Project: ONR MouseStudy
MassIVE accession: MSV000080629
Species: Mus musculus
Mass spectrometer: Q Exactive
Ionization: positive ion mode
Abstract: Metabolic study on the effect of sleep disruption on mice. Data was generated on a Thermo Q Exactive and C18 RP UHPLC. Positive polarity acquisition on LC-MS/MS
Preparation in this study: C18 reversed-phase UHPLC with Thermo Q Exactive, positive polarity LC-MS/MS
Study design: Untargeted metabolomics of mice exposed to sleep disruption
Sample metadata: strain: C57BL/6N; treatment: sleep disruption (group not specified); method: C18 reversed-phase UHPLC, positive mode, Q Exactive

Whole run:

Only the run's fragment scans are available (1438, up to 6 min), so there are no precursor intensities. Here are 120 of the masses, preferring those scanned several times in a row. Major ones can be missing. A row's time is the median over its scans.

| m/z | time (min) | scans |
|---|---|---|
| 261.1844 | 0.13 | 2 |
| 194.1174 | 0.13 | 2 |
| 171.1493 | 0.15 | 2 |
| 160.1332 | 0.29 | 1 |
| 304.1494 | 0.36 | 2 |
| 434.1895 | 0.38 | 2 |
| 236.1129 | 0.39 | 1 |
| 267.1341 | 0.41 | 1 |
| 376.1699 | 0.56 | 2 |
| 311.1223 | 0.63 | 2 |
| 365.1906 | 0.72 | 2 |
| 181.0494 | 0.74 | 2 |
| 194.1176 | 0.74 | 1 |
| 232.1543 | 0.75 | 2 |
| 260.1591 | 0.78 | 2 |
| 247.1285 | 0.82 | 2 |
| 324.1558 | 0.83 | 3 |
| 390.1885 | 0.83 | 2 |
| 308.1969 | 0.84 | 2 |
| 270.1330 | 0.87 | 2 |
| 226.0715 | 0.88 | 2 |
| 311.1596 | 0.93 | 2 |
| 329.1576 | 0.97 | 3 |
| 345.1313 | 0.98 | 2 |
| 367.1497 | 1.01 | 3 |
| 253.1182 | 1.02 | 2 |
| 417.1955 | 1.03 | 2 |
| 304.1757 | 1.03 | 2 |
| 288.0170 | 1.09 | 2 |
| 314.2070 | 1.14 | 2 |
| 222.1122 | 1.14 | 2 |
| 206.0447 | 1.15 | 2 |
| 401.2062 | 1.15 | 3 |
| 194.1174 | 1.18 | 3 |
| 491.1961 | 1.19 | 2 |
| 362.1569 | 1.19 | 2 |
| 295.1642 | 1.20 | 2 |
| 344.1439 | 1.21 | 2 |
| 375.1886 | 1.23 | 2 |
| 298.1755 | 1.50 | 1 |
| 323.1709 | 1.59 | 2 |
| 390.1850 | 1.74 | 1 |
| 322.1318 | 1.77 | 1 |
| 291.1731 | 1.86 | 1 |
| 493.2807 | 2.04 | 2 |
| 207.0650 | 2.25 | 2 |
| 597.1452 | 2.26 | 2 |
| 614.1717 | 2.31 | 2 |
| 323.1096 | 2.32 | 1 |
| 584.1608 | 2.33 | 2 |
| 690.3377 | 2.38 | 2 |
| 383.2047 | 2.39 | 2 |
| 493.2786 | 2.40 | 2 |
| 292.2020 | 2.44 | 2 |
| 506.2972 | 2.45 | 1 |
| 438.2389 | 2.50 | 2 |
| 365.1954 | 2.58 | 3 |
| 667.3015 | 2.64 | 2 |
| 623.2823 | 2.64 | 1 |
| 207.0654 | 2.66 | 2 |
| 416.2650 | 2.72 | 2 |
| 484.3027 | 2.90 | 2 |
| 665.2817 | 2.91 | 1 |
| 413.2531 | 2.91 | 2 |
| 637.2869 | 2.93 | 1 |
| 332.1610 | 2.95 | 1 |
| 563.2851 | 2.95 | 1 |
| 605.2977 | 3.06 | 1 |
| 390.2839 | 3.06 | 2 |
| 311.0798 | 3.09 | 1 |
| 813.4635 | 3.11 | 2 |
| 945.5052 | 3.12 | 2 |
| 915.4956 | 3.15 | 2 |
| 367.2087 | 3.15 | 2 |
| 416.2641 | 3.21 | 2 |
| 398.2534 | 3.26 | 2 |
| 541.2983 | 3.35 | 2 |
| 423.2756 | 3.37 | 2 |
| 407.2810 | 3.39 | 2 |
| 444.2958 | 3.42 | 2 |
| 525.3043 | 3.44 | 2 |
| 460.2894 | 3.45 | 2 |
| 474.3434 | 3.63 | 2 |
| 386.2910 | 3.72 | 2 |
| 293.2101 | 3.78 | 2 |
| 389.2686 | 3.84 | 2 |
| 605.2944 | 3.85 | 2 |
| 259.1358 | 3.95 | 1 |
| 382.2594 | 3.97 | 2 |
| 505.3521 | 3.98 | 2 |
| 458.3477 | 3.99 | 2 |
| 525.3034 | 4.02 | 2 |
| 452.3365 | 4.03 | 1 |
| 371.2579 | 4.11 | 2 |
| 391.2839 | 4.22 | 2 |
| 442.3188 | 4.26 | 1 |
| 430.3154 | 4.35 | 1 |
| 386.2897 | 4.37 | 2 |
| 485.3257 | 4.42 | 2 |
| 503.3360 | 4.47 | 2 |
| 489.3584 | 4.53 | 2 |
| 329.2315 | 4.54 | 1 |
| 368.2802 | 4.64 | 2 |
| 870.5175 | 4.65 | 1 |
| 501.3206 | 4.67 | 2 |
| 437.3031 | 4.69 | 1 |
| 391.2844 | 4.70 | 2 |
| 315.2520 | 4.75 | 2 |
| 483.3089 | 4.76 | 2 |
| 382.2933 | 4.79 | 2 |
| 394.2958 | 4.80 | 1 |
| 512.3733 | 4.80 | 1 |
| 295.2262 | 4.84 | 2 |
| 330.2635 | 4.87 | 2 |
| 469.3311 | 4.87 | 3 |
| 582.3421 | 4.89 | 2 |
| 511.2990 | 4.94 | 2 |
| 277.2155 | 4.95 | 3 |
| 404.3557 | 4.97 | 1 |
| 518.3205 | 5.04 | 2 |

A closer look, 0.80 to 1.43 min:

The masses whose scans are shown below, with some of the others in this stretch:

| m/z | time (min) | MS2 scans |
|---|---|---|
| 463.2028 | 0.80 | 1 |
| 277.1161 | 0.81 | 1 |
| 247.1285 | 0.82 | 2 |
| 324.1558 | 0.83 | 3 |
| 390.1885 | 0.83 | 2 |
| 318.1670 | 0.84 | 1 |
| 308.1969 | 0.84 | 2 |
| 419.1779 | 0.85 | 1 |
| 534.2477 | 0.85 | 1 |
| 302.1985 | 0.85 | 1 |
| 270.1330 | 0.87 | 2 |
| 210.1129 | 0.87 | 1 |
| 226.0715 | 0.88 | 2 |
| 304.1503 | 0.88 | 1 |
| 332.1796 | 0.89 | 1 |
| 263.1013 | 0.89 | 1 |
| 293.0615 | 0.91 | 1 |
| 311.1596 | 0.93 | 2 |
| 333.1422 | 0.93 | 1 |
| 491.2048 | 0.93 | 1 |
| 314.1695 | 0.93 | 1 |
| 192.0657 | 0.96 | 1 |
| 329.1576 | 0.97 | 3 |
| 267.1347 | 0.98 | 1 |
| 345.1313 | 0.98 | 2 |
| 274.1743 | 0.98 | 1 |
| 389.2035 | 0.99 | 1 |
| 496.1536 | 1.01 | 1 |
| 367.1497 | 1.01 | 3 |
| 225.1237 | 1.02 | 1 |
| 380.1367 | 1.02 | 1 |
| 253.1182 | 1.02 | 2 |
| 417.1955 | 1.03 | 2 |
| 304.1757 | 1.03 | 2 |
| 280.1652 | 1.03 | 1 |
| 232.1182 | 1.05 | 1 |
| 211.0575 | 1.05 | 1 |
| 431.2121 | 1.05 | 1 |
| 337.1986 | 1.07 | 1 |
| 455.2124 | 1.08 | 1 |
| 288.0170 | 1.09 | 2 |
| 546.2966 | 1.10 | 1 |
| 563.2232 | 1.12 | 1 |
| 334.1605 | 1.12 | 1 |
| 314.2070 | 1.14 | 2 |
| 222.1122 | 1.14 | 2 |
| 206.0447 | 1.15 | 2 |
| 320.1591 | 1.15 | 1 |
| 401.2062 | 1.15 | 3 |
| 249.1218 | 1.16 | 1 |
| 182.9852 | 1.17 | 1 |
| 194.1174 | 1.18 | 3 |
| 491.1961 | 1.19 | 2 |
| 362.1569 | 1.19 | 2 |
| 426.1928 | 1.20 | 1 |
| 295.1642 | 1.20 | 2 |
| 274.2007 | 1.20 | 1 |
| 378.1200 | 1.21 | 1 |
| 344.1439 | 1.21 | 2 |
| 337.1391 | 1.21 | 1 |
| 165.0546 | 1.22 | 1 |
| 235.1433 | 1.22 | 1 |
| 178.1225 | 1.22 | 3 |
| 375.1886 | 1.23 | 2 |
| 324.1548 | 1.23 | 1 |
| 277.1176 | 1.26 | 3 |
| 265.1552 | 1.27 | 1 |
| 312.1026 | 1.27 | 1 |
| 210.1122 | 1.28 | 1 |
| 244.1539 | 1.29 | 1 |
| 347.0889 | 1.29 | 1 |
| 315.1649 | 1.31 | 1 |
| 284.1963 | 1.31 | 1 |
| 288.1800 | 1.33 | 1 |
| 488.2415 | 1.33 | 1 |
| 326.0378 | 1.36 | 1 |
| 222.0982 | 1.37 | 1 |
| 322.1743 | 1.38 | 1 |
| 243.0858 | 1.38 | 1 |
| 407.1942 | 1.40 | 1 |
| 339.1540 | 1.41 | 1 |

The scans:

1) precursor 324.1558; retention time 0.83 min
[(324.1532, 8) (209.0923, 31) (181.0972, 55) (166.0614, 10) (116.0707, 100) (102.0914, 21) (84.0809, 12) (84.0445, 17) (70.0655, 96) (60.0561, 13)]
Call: C15H22N3O5+; most likely C15H21N3O5 as [M+H]+. No structure assigned. (p = 0.94).
Ranked candidates: O=C1CCC(C(=O)N2CCCC2C(=O)N2CCCC2C(=O)O)N1 as [M+H]+ (in silico) 0.23; Glu-Pro-Pro, NC(CCC(=O)O)C(=O)N1CCCC1C(=O)N1CCCC1C(=O)O as [M+H-H2O]+ 0.05; none of these 0.72
Peak formulas, by exact mass: 324.1532 C15H22N3O5+ (precursor); 209.0923 C10H13N2O3+ (loss of C5H9NO2); 181.0972 C9H13N2O2+ (loss of C6H9NO3); 166.0614 C7H8N3O2+ (loss of C8H14O3); 116.0707 C5H10NO2+; 102.0914 C5H12NO+; 84.0809 C5H10N+; 84.0445 C4H6NO+; 70.0655 C4H8N+

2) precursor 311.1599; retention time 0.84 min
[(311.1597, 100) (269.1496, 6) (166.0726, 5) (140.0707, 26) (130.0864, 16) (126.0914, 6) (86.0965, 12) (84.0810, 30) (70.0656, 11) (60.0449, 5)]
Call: C15H23N2O5+; most likely C15H22N2O5 as [M+H]+. No structure assigned. (p = 0.93).
Ranked candidates for C15H22N2O5 [M+H]+: COc1cn(CCCCC(NC(C)=O)C(=O)O)c(C)cc1=O (in silico) 0.07; CCc1c(O)c(=O)ccn1CCCCC(NC(C)=O)C(=O)O (in silico) 0.03; none of these 0.90
Peak formulas, by exact mass: 311.1597 C15H23N2O5+ (precursor); 269.1496 C13H21N2O4+ (loss of C2H2O); 166.0726 C8H10N2O2+•; 140.0707 C7H10NO2+ (loss of C8H13NO3); 130.0864 C6H12NO2+ (loss of C9H11NO3); 126.0914 C7H12NO+ (loss of C8H11NO4); 86.0965 C5H12N+; 84.0810 C5H10N+; 70.0656 C4H8N+; 60.0449 C2H6NO+

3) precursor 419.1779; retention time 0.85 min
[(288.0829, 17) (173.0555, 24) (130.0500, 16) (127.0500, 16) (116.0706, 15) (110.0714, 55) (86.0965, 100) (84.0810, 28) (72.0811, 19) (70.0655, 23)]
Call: C16H27N4O9+; most likely C16H26N4O9 as [M+H]+. No structure assigned. (p = 0.96). Likely class: Polypeptides.
Peak formulas, by exact mass: 288.0829 C10H14N3O7+ (loss of C6H13NO2); 173.0555 C6H9N2O4+; 130.0500 C5H8NO3+; 127.0500 C5H7N2O2+; 116.0706 C5H10NO2+; 110.0714 C5H8N3+; 86.0965 C5H12N+; 84.0810 C5H10N+; 72.0811 C4H10N+; 70.0655 C4H8N+

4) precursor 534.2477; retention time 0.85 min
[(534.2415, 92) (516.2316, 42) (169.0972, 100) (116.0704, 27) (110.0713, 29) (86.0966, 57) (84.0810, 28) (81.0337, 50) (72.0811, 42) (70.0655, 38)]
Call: By mass alone: 116.0704 C5H10NO2+, 86.0966 C5H12N+, 84.0810 C5H10N+, 72.0811 C4H10N+, 70.0655 C4H8N+. Commonly read as 86.0966 (leucine or isoleucine immonium), 84.0810 (lysine or pipecolate immonium), 70.0655 (proline immonium), though other structures fit.

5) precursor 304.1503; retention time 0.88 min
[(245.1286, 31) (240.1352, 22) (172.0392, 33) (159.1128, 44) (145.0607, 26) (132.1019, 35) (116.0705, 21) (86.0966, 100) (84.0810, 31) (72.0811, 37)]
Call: C12H22N3O6+; most likely C12H21N3O6 as [M+H]+. No structure assigned. A better scan would help confirm this. (p = 0.91).
Peak formulas, by exact mass: 240.1352 C11H18N3O3+ (loss of CH2O2 + H2O); 172.0392 C10H6NO2+; 159.1128 C7H15N2O2+ (loss of C5H7NO4); 145.0607 C5H9N2O3+ (loss of C7H13NO3); 132.1019 C6H14NO2+ (loss of C6H8N2O4); 116.0705 C5H10NO2+ (loss of C7H12N2O4); 86.0966 C5H12N+; 84.0810 C5H10N+; 72.0811 C4H10N+

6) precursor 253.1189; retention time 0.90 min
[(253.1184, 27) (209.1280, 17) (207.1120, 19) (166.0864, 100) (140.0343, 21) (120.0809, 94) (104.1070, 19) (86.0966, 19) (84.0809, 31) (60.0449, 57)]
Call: Level 3: C12H16N2O4 | [M+H]+ | Ser-phe or isomer | NC(CO)C(=O)NC(Cc1ccccc1)C(=O)O.
Peak formulas, by exact mass: 253.1184 C12H17N2O4+ (precursor); 207.1120 C11H15N2O2+ (loss of CH2O2); 166.0864 C9H12NO2+ (loss of C3H5NO2); 120.0809 C8H10N+ (loss of C4H7NO4); 86.0966 C5H12N+ (loss of C7H5NO4); 84.0809 C5H10N+ (loss of C7H7NO4); 60.0449 C2H6NO+ (loss of C10H11NO3)

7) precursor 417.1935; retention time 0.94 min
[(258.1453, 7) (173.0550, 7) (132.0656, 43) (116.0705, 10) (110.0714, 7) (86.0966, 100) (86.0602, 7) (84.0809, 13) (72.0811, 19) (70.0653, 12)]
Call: C17H29N4O8+; most likely C17H28N4O8 as [M+H]+. No structure assigned. (p = 0.95).
Ranked candidates for C17H28N4O8 [M+H]+: CCC(C)C(NC(=O)C(CC(=O)O)NC(=O)CN)C(=O)N1CC(O)CC1C(=O)O (in silico) 0.15; CC(C)CC(NC(=O)C(CC(=O)O)NC(=O)CN)C(=O)N1CC(O)CC1C(=O)O (in silico) 0.04; none of these 0.81
Peak formulas, by exact mass: 258.1453 C11H20N3O4+ (loss of C6H9NO4); 173.0550 C6H9N2O4+; 132.0656 C5H10NO3+; 116.0705 C5H10NO2+; 110.0714 C5H8N3+; 86.0966 C5H12N+; 86.0602 C4H8NO+; 84.0809 C5H10N+; 72.0811 C4H10N+; 70.0653 C4H8N+

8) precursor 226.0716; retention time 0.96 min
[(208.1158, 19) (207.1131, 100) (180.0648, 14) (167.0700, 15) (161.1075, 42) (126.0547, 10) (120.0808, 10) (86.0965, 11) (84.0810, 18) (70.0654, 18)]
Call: Ion formula C10H12NO5+; adduct and structure open. A better scan would help confirm this. Some main peaks are unassigned, so the spectrum may be mixed.

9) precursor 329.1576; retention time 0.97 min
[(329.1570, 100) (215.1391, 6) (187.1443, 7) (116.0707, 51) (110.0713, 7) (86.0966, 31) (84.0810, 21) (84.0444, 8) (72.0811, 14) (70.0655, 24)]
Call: By mass alone: 116.0707 C5H10NO2+, 86.0966 C5H12N+, 84.0810 C5H10N+, 84.0444 C4H6NO+, 72.0811 C4H10N+, 70.0655 C4H8N+. Commonly read as 86.0966 (leucine or isoleucine immonium), 84.0810 (lysine or pipecolate immonium), 70.0655 (proline immonium), though other structures fit.

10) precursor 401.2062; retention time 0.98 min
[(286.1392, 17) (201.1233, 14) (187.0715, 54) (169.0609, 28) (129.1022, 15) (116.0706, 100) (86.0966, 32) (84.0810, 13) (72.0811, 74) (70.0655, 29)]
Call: C17H29N4O7+; most likely C17H28N4O7 as [M+H]+. No structure assigned. (p = 0.93).
Ranked candidates for C17H28N4O7 [M+H]+: CC(C)C(NC(=O)CNC(=O)C(N)CCC(=O)O)C(=O)N1CCCC1C(=O)O (in silico) 0.16; none of these 0.84
Peak formulas, by exact mass: 286.1392 C12H20N3O5+ (loss of C5H9NO2); 201.1233 C9H17N2O3+; 187.0715 C7H11N2O4+; 169.0609 C7H9N2O3+; 129.1022 C6H13N2O+; 116.0706 C5H10NO2+; 86.0966 C5H12N+; 84.0810 C5H10N+; 72.0811 C4H10N+; 70.0655 C4H8N+

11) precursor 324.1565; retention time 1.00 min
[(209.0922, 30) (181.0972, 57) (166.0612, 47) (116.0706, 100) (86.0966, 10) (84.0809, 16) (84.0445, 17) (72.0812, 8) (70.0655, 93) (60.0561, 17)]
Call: C15H22N3O5+; most likely C15H21N3O5 as [M+H]+. No structure assigned. A better scan would help confirm this. (p = 0.91).
Peak formulas, by exact mass: 209.0922 C10H13N2O3+ (loss of C5H9NO2); 181.0972 C9H13N2O2+ (loss of C6H9NO3); 166.0612 C7H8N3O2+ (loss of C8H14O3); 116.0706 C5H10NO2+; 86.0966 C5H12N+; 84.0809 C5H10N+; 84.0445 C4H6NO+; 72.0812 C4H10N+; 70.0655 C4H8N+

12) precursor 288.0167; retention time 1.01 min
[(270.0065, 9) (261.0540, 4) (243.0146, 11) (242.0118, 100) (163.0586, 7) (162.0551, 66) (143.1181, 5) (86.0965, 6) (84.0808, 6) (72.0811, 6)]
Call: C10H10NO7S+; most likely C10H9NO7S as [M+H]+. No structure assigned. (p = 0.95).
Ranked candidates for C10H9NO7S [M+H]+: O=C(O)CC1C(=O)Nc2ccc(OS(=O)(=O)O)cc21 (in silico) 0.11; none of these 0.89
Peak formulas, by exact mass: 270.0065 C10H8NO6S+ (loss of H2O); 242.0118 C9H8NO5S+ (loss of CH2O2); 162.0551 C9H8NO2+ (loss of CH2O5S)

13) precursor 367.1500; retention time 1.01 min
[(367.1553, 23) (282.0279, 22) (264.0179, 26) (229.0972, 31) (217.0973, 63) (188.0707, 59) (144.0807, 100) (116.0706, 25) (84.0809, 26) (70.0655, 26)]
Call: Tentatively 1-beta-D-Glucopyranosyl-L-tryptophan, NC(Cc1cn(C2OC(CO)C(O)C(O)C2O)c2ccccc12)C(=O)O or a related isomer (C17H22N2O7, [M+H]+). (p = 0.68).
Ranked candidates for C17H22N2O7 [M+H]+: 1-beta-D-Glucopyranosyl-L-tryptophan, NC(Cc1cn(C2OC(CO)C(O)C(O)C2O)c2ccccc12)C(=O)O 0.20; Tryptophan 2-C-mannoside, NC(Cc1c(C2OC(CO)C(O)C(O)C2O)[nH]c2ccccc12)C(=O)O 0.07; none of these 0.73
Peak formulas, by exact mass: 229.0972 C13H13N2O2+ (loss of C4H10O5); 217.0973 C12H13N2O2+ (loss of C5H10O5); 188.0707 C11H10NO2+ (loss of C6H13NO5); 144.0807 C10H10N+; 116.0706 C5H10NO2+; 84.0809 C5H10N+; 70.0655 C4H8N+

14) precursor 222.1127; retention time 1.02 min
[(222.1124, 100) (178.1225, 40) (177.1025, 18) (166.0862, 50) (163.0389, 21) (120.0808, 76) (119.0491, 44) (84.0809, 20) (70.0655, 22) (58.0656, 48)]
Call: Ion formula C12H16NO3+; adduct and structure open. (p = 1.00).
Peak formulas, by exact mass: 222.1124 C12H16NO3+ (precursor); 178.1225 C11H16NO+ (loss of CO2); 166.0862 C9H12NO2+ (loss of C3H4O); 163.0389 C9H7O3+ (loss of C3H9N); 120.0808 C8H10N+ (loss of C4H6O3); 119.0491 C8H7O+ (loss of C4H9NO2); 84.0809 C5H10N+ (loss of C7H6O3); 70.0655 C4H8N+ (loss of C8H8O3); 58.0656 C3H8N+ (loss of C9H8O3)

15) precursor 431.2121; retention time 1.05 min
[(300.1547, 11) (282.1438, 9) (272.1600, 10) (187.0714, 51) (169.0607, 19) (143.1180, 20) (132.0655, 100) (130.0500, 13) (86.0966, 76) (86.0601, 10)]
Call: C18H31N4O8+; most likely C18H30N4O8 as [M+H]+. No structure assigned. (p = 0.95).
Peak formulas, by exact mass: 300.1547 C13H22N3O5+ (loss of C5H9NO3); 282.1438 C13H20N3O4+ (loss of C5H11NO4); 272.1600 C12H22N3O4+ (loss of C6H9NO4); 187.0714 C7H11N2O4+; 169.0607 C7H9N2O3+; 143.1180 C7H15N2O+; 132.0655 C5H10NO3+; 130.0500 C5H8NO3+; 86.0966 C5H12N+; 86.0601 C4H8NO+

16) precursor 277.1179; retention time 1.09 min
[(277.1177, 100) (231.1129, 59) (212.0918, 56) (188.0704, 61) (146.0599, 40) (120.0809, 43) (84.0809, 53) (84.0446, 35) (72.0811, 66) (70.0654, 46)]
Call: C14H17N2O4+; most likely C14H16N2O4 as [M+H]+. No structure assigned. (p = 0.99). Likely class: Carboxylic acids and derivatives.
Peak formulas, by exact mass: 277.1177 C14H17N2O4+ (precursor); 231.1129 C13H15N2O2+ (loss of CH2O2); 212.0918 C10H14NO4+ (loss of C4H3N); 188.0704 C11H10NO2+ (loss of C3H7NO2); 146.0599 C9H8NO+ (loss of C5H9NO3); 120.0809 C8H10N+ (loss of C6H7NO4); 84.0809 C5H10N+ (loss of C9H7NO4); 84.0446 C4H6NO+ (loss of C10H11NO3); 72.0811 C4H10N+; 70.0654 C4H8N+

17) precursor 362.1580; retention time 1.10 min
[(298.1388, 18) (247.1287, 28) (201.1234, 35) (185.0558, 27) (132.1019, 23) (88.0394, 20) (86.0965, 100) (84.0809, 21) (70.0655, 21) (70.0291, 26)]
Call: By mass alone: 88.0394 C3H6NO2+, 86.0965 C5H12N+, 84.0809 C5H10N+, 70.0655 C4H8N+, 70.0291 C3H4NO+. Commonly read as 86.0965 (leucine or isoleucine immonium), 84.0809 (lysine or pipecolate immonium), 70.0655 (proline immonium), though other structures fit. Formula candidates: C14H24N3O8+ 0.15.

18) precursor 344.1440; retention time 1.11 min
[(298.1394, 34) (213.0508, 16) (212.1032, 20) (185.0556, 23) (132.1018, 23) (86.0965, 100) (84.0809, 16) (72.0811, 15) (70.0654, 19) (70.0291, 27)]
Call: C14H22N3O7+; most likely C14H21N3O7 as [M+H]+. No structure assigned. A better scan would help confirm this. (p = 0.78).
Peak formulas, by exact mass: 298.1394 C13H20N3O5+ (loss of CH2O2); 213.0508 C8H9N2O5+ (loss of C6H13NO2); 212.1032 C9H14N3O3+ (loss of C5H8O4); 185.0556 C7H9N2O4+ (loss of C7H13NO3); 132.1018 C6H14NO2+; 86.0965 C5H12N+; 84.0809 C5H10N+; 72.0811 C4H10N+; 70.0654 C4H8N+; 70.0291 C3H4NO+

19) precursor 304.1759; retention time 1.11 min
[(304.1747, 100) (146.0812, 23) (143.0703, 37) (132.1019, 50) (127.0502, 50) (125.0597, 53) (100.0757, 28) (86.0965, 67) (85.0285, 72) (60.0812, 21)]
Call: acylcarnitine; CAR 7:1;O2; C14H25NO6; [M+H]+.
Peak formulas, by exact mass: 304.1747 C14H26NO6+ (precursor); 146.0812 C6H12NO3+ (loss of C8H14O3); 143.0703 C7H11O3+ (loss of C7H15NO3); 132.1019 C6H14NO2+ (loss of C8H12O4); 125.0597 C7H9O2+ (loss of C7H17NO4); 100.0757 C5H10NO+; 86.0965 C5H12N+; 85.0285 C4H5O2+; 60.0812 C3H10N+

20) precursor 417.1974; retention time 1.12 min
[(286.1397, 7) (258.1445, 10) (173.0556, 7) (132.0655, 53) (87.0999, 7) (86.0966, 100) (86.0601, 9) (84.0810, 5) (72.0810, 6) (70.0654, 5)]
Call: C17H29N4O8+; most likely C17H28N4O8 as [M+H]+. No structure assigned. (p = 0.90).
Peak formulas, by exact mass: 286.1397 C12H20N3O5+ (loss of C5H9NO3); 258.1445 C11H20N3O4+ (loss of C6H9NO4); 173.0556 C6H9N2O4+; 132.0655 C5H10NO3+; 86.0966 C5H12N+; 86.0601 C4H8NO+; 84.0810 C5H10N+; 72.0810 C4H10N+; 70.0654 C4H8N+

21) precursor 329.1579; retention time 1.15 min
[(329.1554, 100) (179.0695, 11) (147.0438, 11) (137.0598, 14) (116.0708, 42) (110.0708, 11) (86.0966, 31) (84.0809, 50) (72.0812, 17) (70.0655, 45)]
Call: By mass alone: 116.0708 C5H10NO2+, 110.0708 C5H8N3+, 86.0966 C5H12N+, 84.0809 C5H10N+, 72.0812 C4H10N+, 70.0655 C4H8N+. Commonly read as 110.0708 (histidine immonium), 86.0966 (leucine or isoleucine immonium), 84.0809 (lysine or pipecolate immonium), though other structures fit.

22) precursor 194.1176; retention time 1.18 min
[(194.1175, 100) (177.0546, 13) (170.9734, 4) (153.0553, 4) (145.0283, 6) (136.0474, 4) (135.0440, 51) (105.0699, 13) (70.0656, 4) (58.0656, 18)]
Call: Ion formula C11H16NO2+; adduct and structure open. (p = 1.00).
Peak formulas, by exact mass: 194.1175 C11H16NO2+ (precursor); 135.0440 C8H7O2+ (loss of C3H9N); 105.0699 C8H9+ (loss of C3H7NO2); 70.0656 C4H8N+ (loss of C7H8O2); 58.0656 C3H8N+ (loss of C8H8O2)

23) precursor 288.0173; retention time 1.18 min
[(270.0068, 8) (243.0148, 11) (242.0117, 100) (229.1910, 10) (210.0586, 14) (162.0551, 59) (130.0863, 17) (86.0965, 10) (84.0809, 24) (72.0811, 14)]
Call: C10H10NO7S+; most likely C10H9NO7S as [M+H]+. No structure assigned. (p = 0.92).
Ranked candidates for C10H9NO7S [M+H]+: O=C(O)CC1C(=O)Nc2ccc(OS(=O)(=O)O)cc21 (in silico) 0.11; none of these 0.89
Peak formulas, by exact mass: 270.0068 C10H8NO6S+ (loss of H2O); 242.0117 C9H8NO5S+ (loss of CH2O2); 162.0551 C9H8NO2+ (loss of CH2O5S)

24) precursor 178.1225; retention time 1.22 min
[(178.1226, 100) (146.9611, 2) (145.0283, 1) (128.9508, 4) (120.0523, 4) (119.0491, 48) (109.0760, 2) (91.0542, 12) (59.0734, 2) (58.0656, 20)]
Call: Ion formula C11H16NO+; adduct and structure open. (p = 1.00).
Ranked candidates for C11H16NO [M]+: (3-formylphenyl)methyl-trimethylazanium, C[N+](C)(C)Cc1cccc(C=O)c1 0.18; (2-formylphenyl)methyl-trimethylazanium, C[N+](C)(C)Cc1ccccc1C=O 0.18; trimethyl(phenacyl)azanium, C[N+](C)(C)CC(=O)c1ccccc1 0.16; (4-formylphenyl)methyl-trimethylazanium, C[N+](C)(C)Cc1ccc(C=O)cc1 0.04; none of these 0.44
Peak formulas, by exact mass: 178.1226 C11H16NO+ (precursor); 119.0491 C8H7O+ (loss of C3H9N); 91.0542 C7H7+ (loss of C4H9NO); 58.0656 C3H8N+ (loss of C8H8O)

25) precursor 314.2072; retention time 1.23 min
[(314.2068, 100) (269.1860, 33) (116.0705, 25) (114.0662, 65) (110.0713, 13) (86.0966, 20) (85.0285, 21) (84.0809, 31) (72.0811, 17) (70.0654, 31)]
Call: C15H28N3O4+; most likely C15H27N3O4 as [M+H]+. No structure assigned. (p = 0.76).
Peak formulas, by exact mass: 314.2068 C15H28N3O4+ (precursor); 269.1860 C14H25N2O3+ (loss of CH3NO); 116.0705 C5H10NO2+ (loss of C10H18N2O2); 114.0662 C4H8N3O+; 110.0713 C5H8N3+; 86.0966 C5H12N+; 85.0285 C4H5O2+; 84.0809 C5H10N+; 72.0811 C4H10N+; 70.0654 C4H8N+

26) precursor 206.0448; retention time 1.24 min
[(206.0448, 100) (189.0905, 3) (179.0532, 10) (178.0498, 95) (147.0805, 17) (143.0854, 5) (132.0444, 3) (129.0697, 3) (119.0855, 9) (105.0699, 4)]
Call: [M+H]+ of C10H7NO4, probably xanthurenic acid, O=C(O)c1cc(O)c2cccc(O)c2n1. (p = 0.90).
Ranked candidates for C10H7NO4 [M+H]+: xanthurenic acid, O=C(O)c1cc(O)c2cccc(O)c2n1 0.90; none of these 0.10
Peak formulas, by exact mass: 206.0448 C10H8NO4+ (precursor); 178.0498 C9H8NO3+ (loss of CO)

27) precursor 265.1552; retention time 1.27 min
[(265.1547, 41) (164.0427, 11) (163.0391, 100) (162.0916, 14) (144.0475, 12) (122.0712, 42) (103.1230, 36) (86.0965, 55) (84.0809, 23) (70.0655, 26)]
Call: C14H21N2O3+; most likely C14H20N2O3 as [M+H]+. No structure assigned. (p = 0.96).
Ranked candidates for C14H20N2O3 [M+H]+: N-(5-aminopentyl)-3-(3,4-dihydroxyphenyl)prop-2-enamide, NCCCCCNC(=O)C=Cc1ccc(O)c(O)c1 (in silico) 0.22; none of these 0.78
Peak formulas, by exact mass: 265.1547 C14H21N2O3+ (precursor); 163.0391 C9H7O3+ (loss of C5H14N2); 162.0916 C10H12NO+ (loss of C4H9NO2); 103.1230 C5H15N2+ (loss of C9H6O3); 86.0965 C5H12N+ (loss of C9H9NO3); 84.0809 C5H10N+ (loss of C9H11NO3); 70.0655 C4H8N+ (loss of C10H13NO3)

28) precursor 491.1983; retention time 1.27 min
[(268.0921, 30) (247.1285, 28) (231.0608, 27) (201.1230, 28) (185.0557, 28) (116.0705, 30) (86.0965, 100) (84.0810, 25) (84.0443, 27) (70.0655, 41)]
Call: C19H31N4O11+; most likely C19H30N4O11 as [M+H]+. No structure assigned. A better scan would help confirm this. (p = 0.78).
Peak formulas, by exact mass: 268.0921 C11H14N3O5+; 247.1285 C10H19N2O5+; 231.0608 C8H11N2O6+; 201.1230 C9H17N2O3+; 185.0557 C7H9N2O4+; 116.0705 C5H10NO2+; 86.0965 C5H12N+; 84.0810 C5H10N+; 84.0443 C4H6NO+; 70.0655 C4H8N+

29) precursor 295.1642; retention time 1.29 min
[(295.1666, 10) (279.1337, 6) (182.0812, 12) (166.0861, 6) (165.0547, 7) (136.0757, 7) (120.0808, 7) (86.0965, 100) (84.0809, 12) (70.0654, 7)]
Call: Likely H-Leu-Tyr-OH, CC(C)CC(N)C(=O)NC(Cc1ccc(O)cc1)C(=O)O or a close isomer (C15H22N2O4, [M+H]+). (p = 0.81).
Ranked candidates for C15H22N2O4 [M+H]+: H-Leu-Tyr-OH, CC(C)CC(N)C(=O)NC(Cc1ccc(O)cc1)C(=O)O 0.31; Ile-Tyr, CCC(C)C(N)C(=O)NC(Cc1ccc(O)cc1)C(=O)O 0.09; none of these 0.60
Peak formulas, by exact mass: 295.1666 C15H23N2O4+ (precursor); 279.1337 C14H19N2O4+ (loss of CH4); 182.0812 C9H12NO3+ (loss of C6H11NO); 166.0861 C9H12NO2+ (loss of C6H11NO2); 165.0547 C9H9O3+ (loss of C6H14N2O); 136.0757 C8H10NO+ (loss of C7H13NO3); 120.0808 C8H10N+ (loss of C7H13NO4); 86.0965 C5H12N+; 84.0809 C5H10N+; 70.0654 C4H8N+

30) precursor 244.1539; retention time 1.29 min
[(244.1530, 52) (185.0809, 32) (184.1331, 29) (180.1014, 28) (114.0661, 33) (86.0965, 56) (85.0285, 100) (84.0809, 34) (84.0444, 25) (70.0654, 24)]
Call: acylcarnitine; CAR 5:1; C12H21NO4; [M+H]+. The chain is known only by its carbons and double bonds.
Peak formulas, by exact mass: 244.1530 C12H22NO4+ (precursor); 185.0809 C9H13O4+ (loss of C3H9N); 184.1331 C10H18NO2+ (loss of C2H4O2); 180.1014 C10H14NO2+; 86.0965 C5H12N+ (loss of C7H10O4); 85.0285 C4H5O2+ (loss of C8H17NO2); 84.0809 C5H10N+ (loss of C7H12O4); 84.0444 C4H6NO+ (loss of C8H16O3); 70.0654 C4H8N+ (loss of C8H14O4)

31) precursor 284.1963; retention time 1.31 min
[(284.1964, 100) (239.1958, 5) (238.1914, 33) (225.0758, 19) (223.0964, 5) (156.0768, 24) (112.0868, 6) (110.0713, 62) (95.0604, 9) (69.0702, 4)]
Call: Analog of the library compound (CCCCCCCCC(=O)NC(Cc1c[nH]cn1)C(=O)O); mass difference -12.0000, -C. Formula C14H25N3O3, [M+H]+. The formula is firmer than the structure.
Peak formulas, by exact mass: 284.1964 C14H26N3O3+ (precursor); 238.1914 C13H24N3O+ (loss of CH2O2); 156.0768 C6H10N3O2+ (loss of C8H16O); 112.0868 C5H10N3+ (loss of C9H16O3); 110.0713 C5H8N3+ (loss of C9H18O3); 95.0604 C5H7N2+ (loss of C9H19NO3); 69.0702 C5H9+

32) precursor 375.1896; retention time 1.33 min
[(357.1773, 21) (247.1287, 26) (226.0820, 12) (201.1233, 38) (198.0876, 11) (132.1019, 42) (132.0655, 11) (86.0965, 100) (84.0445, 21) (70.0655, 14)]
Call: C15H27N4O7+; most likely C15H26N4O7 as [M+H]+. No structure assigned. (p = 0.97). Likely class: Carboxylic acids and derivatives.
Peak formulas, by exact mass: 357.1773 C15H25N4O6+ (loss of H2O); 247.1287 C10H19N2O5+ (loss of C5H8N2O2); 226.0820 C9H12N3O4+ (loss of C6H15NO3); 201.1233 C9H17N2O3+ (loss of C6H10N2O4); 198.0876 C8H12N3O3+ (loss of C7H15NO4); 132.1019 C6H14NO2+; 132.0655 C5H10NO3+; 86.0965 C5H12N+; 84.0445 C4H6NO+; 70.0655 C4H8N+

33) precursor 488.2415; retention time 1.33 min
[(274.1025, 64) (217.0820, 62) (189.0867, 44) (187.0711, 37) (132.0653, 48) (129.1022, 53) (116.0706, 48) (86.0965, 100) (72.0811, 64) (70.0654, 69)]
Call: By mass alone: 132.0653 C5H10NO3+, 116.0706 C5H10NO2+, 86.0965 C5H12N+, 72.0811 C4H10N+, 70.0654 C4H8N+. Commonly read as 86.0965 (leucine or isoleucine immonium), 70.0654 (proline immonium), though other structures fit.

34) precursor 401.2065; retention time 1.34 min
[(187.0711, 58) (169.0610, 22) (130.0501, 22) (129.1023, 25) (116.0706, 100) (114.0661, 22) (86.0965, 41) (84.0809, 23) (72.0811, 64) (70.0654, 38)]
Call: C17H29N4O7+; most likely C17H28N4O7 as [M+H]+. No structure assigned. (p = 0.96).
Ranked candidates for C17H28N4O7 [M+H]+: CC(C)C(NC(=O)CNC(=O)C(N)CCC(=O)O)C(=O)N1CCCC1C(=O)O (in silico) 0.19; none of these 0.81
Peak formulas, by exact mass: 187.0711 C7H11N2O4+; 169.0610 C7H9N2O3+; 130.0501 C5H8NO3+; 129.1023 C6H13N2O+; 116.0706 C5H10NO2+; 114.0661 C4H8N3O+; 86.0965 C5H12N+; 84.0809 C5H10N+; 72.0811 C4H10N+; 70.0654 C4H8N+

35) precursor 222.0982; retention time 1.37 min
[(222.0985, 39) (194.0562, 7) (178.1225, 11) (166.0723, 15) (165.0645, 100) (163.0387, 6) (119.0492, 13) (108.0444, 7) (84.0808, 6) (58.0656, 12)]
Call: Best ion formula, uncertain: C9H12N5O2+. (p = 0.69). Likely class: Pteridines and derivatives.
Peak formulas, by exact mass: 222.0985 C9H12N5O2+ (precursor); 166.0723 C6H8N5O+ (loss of C3H4O); 165.0645 C6H7N5O+•; 108.0444 C6H6NO+ (loss of C3H6N4O); 84.0808 C5H10N+ (loss of C4H2N4O2); 58.0656 C3H8N+ (loss of C6H4N4O2)

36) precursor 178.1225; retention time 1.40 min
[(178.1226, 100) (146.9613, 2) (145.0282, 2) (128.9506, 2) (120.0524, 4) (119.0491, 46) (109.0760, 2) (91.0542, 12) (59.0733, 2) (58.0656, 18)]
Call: Ion formula C11H16NO+; adduct and structure open. (p = 1.00).
Ranked candidates for C11H16NO [M]+: (3-formylphenyl)methyl-trimethylazanium, C[N+](C)(C)Cc1cccc(C=O)c1 0.34; (2-formylphenyl)methyl-trimethylazanium, C[N+](C)(C)Cc1ccccc1C=O 0.27; trimethyl(phenacyl)azanium, C[N+](C)(C)CC(=O)c1ccccc1 0.16; (4-formylphenyl)methyl-trimethylazanium, C[N+](C)(C)Cc1ccc(C=O)cc1 0.04; none of these 0.19
Peak formulas, by exact mass: 178.1226 C11H16NO+ (precursor); 119.0491 C8H7O+ (loss of C3H9N); 91.0542 C7H7+ (loss of C4H9NO); 58.0656 C3H8N+ (loss of C8H8O)

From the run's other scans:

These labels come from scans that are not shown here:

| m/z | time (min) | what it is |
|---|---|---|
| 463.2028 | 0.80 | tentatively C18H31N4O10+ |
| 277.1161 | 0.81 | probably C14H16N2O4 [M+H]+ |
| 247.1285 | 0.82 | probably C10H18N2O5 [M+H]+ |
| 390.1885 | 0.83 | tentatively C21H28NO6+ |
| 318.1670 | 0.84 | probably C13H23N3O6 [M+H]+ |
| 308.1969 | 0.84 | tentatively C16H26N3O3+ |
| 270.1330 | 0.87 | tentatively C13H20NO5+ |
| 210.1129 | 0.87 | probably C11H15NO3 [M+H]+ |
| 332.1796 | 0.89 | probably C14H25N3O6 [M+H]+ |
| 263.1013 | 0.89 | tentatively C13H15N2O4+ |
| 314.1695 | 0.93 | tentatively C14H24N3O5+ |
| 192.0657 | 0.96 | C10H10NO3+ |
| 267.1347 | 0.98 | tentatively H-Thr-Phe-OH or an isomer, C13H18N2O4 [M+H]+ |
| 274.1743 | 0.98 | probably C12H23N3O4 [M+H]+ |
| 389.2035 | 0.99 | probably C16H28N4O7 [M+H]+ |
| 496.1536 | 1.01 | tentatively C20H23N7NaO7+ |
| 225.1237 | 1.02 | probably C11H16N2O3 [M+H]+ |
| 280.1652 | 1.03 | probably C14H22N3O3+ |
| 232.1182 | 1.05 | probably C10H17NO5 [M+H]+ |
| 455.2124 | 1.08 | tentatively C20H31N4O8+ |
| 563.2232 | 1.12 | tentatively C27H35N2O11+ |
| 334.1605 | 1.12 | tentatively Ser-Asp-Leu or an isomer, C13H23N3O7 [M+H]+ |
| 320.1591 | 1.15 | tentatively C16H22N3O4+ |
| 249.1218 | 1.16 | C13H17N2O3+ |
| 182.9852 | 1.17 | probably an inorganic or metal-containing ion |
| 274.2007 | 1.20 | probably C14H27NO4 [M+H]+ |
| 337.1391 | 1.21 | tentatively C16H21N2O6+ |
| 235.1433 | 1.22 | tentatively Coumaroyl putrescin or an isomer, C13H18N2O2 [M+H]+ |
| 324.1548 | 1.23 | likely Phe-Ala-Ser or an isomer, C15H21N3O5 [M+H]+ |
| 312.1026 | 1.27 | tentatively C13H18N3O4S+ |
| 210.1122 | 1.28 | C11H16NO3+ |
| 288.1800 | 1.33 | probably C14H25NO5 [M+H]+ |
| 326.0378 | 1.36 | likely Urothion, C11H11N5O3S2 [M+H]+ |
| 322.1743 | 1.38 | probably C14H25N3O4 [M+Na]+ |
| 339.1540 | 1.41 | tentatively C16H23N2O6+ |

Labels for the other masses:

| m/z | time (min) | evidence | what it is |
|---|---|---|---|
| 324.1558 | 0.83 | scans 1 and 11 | probably C15H21N3O5 [M+H]+ |
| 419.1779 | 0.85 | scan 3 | probably C16H26N4O9 [M+H]+ |
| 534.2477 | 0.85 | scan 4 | unknown |
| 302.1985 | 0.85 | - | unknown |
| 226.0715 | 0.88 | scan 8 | probably C10H12NO5+ (the spectrum may be mixed) |
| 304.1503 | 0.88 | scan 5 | probably C12H21N3O6 [M+H]+ |
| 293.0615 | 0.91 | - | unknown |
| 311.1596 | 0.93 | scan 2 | probably C15H22N2O5 [M+H]+ |
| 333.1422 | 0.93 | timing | probably [M+Na]+ of the molecule that gives 311.1596 (C15H22N2O5) |
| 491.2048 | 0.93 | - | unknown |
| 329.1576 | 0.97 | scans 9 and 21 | unknown |
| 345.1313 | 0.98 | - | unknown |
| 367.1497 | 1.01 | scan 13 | tentatively 1-beta-D-Glucopyranosyl-L-tryptophan or an isomer, C17H22N2O7 [M+H]+ |
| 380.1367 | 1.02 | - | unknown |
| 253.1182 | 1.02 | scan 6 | tentatively Ser-phe or an isomer, C12H16N2O4 [M+H]+ |
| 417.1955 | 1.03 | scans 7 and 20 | probably C17H28N4O8 [M+H]+ |
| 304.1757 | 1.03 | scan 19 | CAR 7:1;O2, C14H25NO6 [M+H]+ |
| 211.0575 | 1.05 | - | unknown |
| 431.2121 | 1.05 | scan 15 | probably C18H30N4O8 [M+H]+ |
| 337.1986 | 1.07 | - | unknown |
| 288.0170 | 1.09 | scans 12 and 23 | probably C10H9NO7S [M+H]+ |
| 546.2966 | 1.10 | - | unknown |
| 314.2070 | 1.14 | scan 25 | probably C15H27N3O4 [M+H]+ |
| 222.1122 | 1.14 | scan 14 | C12H16NO3+ |
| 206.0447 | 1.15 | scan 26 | likely xanthurenic acid, C10H7NO4 [M+H]+ |
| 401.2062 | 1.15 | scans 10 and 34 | probably C17H28N4O7 [M+H]+ |
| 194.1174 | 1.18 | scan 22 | C11H16NO2+ |
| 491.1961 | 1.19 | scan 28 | probably C19H30N4O11 [M+H]+ |
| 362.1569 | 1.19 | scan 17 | unknown |
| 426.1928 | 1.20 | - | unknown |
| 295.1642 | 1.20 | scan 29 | likely H-Leu-Tyr-OH or an isomer, C15H22N2O4 [M+H]+ |
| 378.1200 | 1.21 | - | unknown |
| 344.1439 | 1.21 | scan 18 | probably C14H21N3O7 [M+H]+ |
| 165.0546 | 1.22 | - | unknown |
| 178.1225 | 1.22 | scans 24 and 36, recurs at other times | C11H16NO+ (perhaps background, or a peak's tail) |
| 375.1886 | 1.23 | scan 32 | probably C15H26N4O7 [M+H]+ |
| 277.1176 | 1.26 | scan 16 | probably C14H16N2O4 [M+H]+ |
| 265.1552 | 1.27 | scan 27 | probably C14H20N2O3 [M+H]+ |
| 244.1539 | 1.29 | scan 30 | CAR 5:1, C12H21NO4 [M+H]+ |
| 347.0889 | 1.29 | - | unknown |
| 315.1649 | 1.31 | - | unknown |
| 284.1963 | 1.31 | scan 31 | probably C14H25N3O3 [M+H]+ |
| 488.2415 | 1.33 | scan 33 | unknown |
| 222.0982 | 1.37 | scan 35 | tentatively C9H12N5O2+ |
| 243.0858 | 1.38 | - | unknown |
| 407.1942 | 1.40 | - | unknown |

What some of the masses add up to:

- At 0.93 min, 2 masses probably come from one molecule, C15H22N2O5: 311.1596 [M+H]+ and 333.1422 [M+Na]+.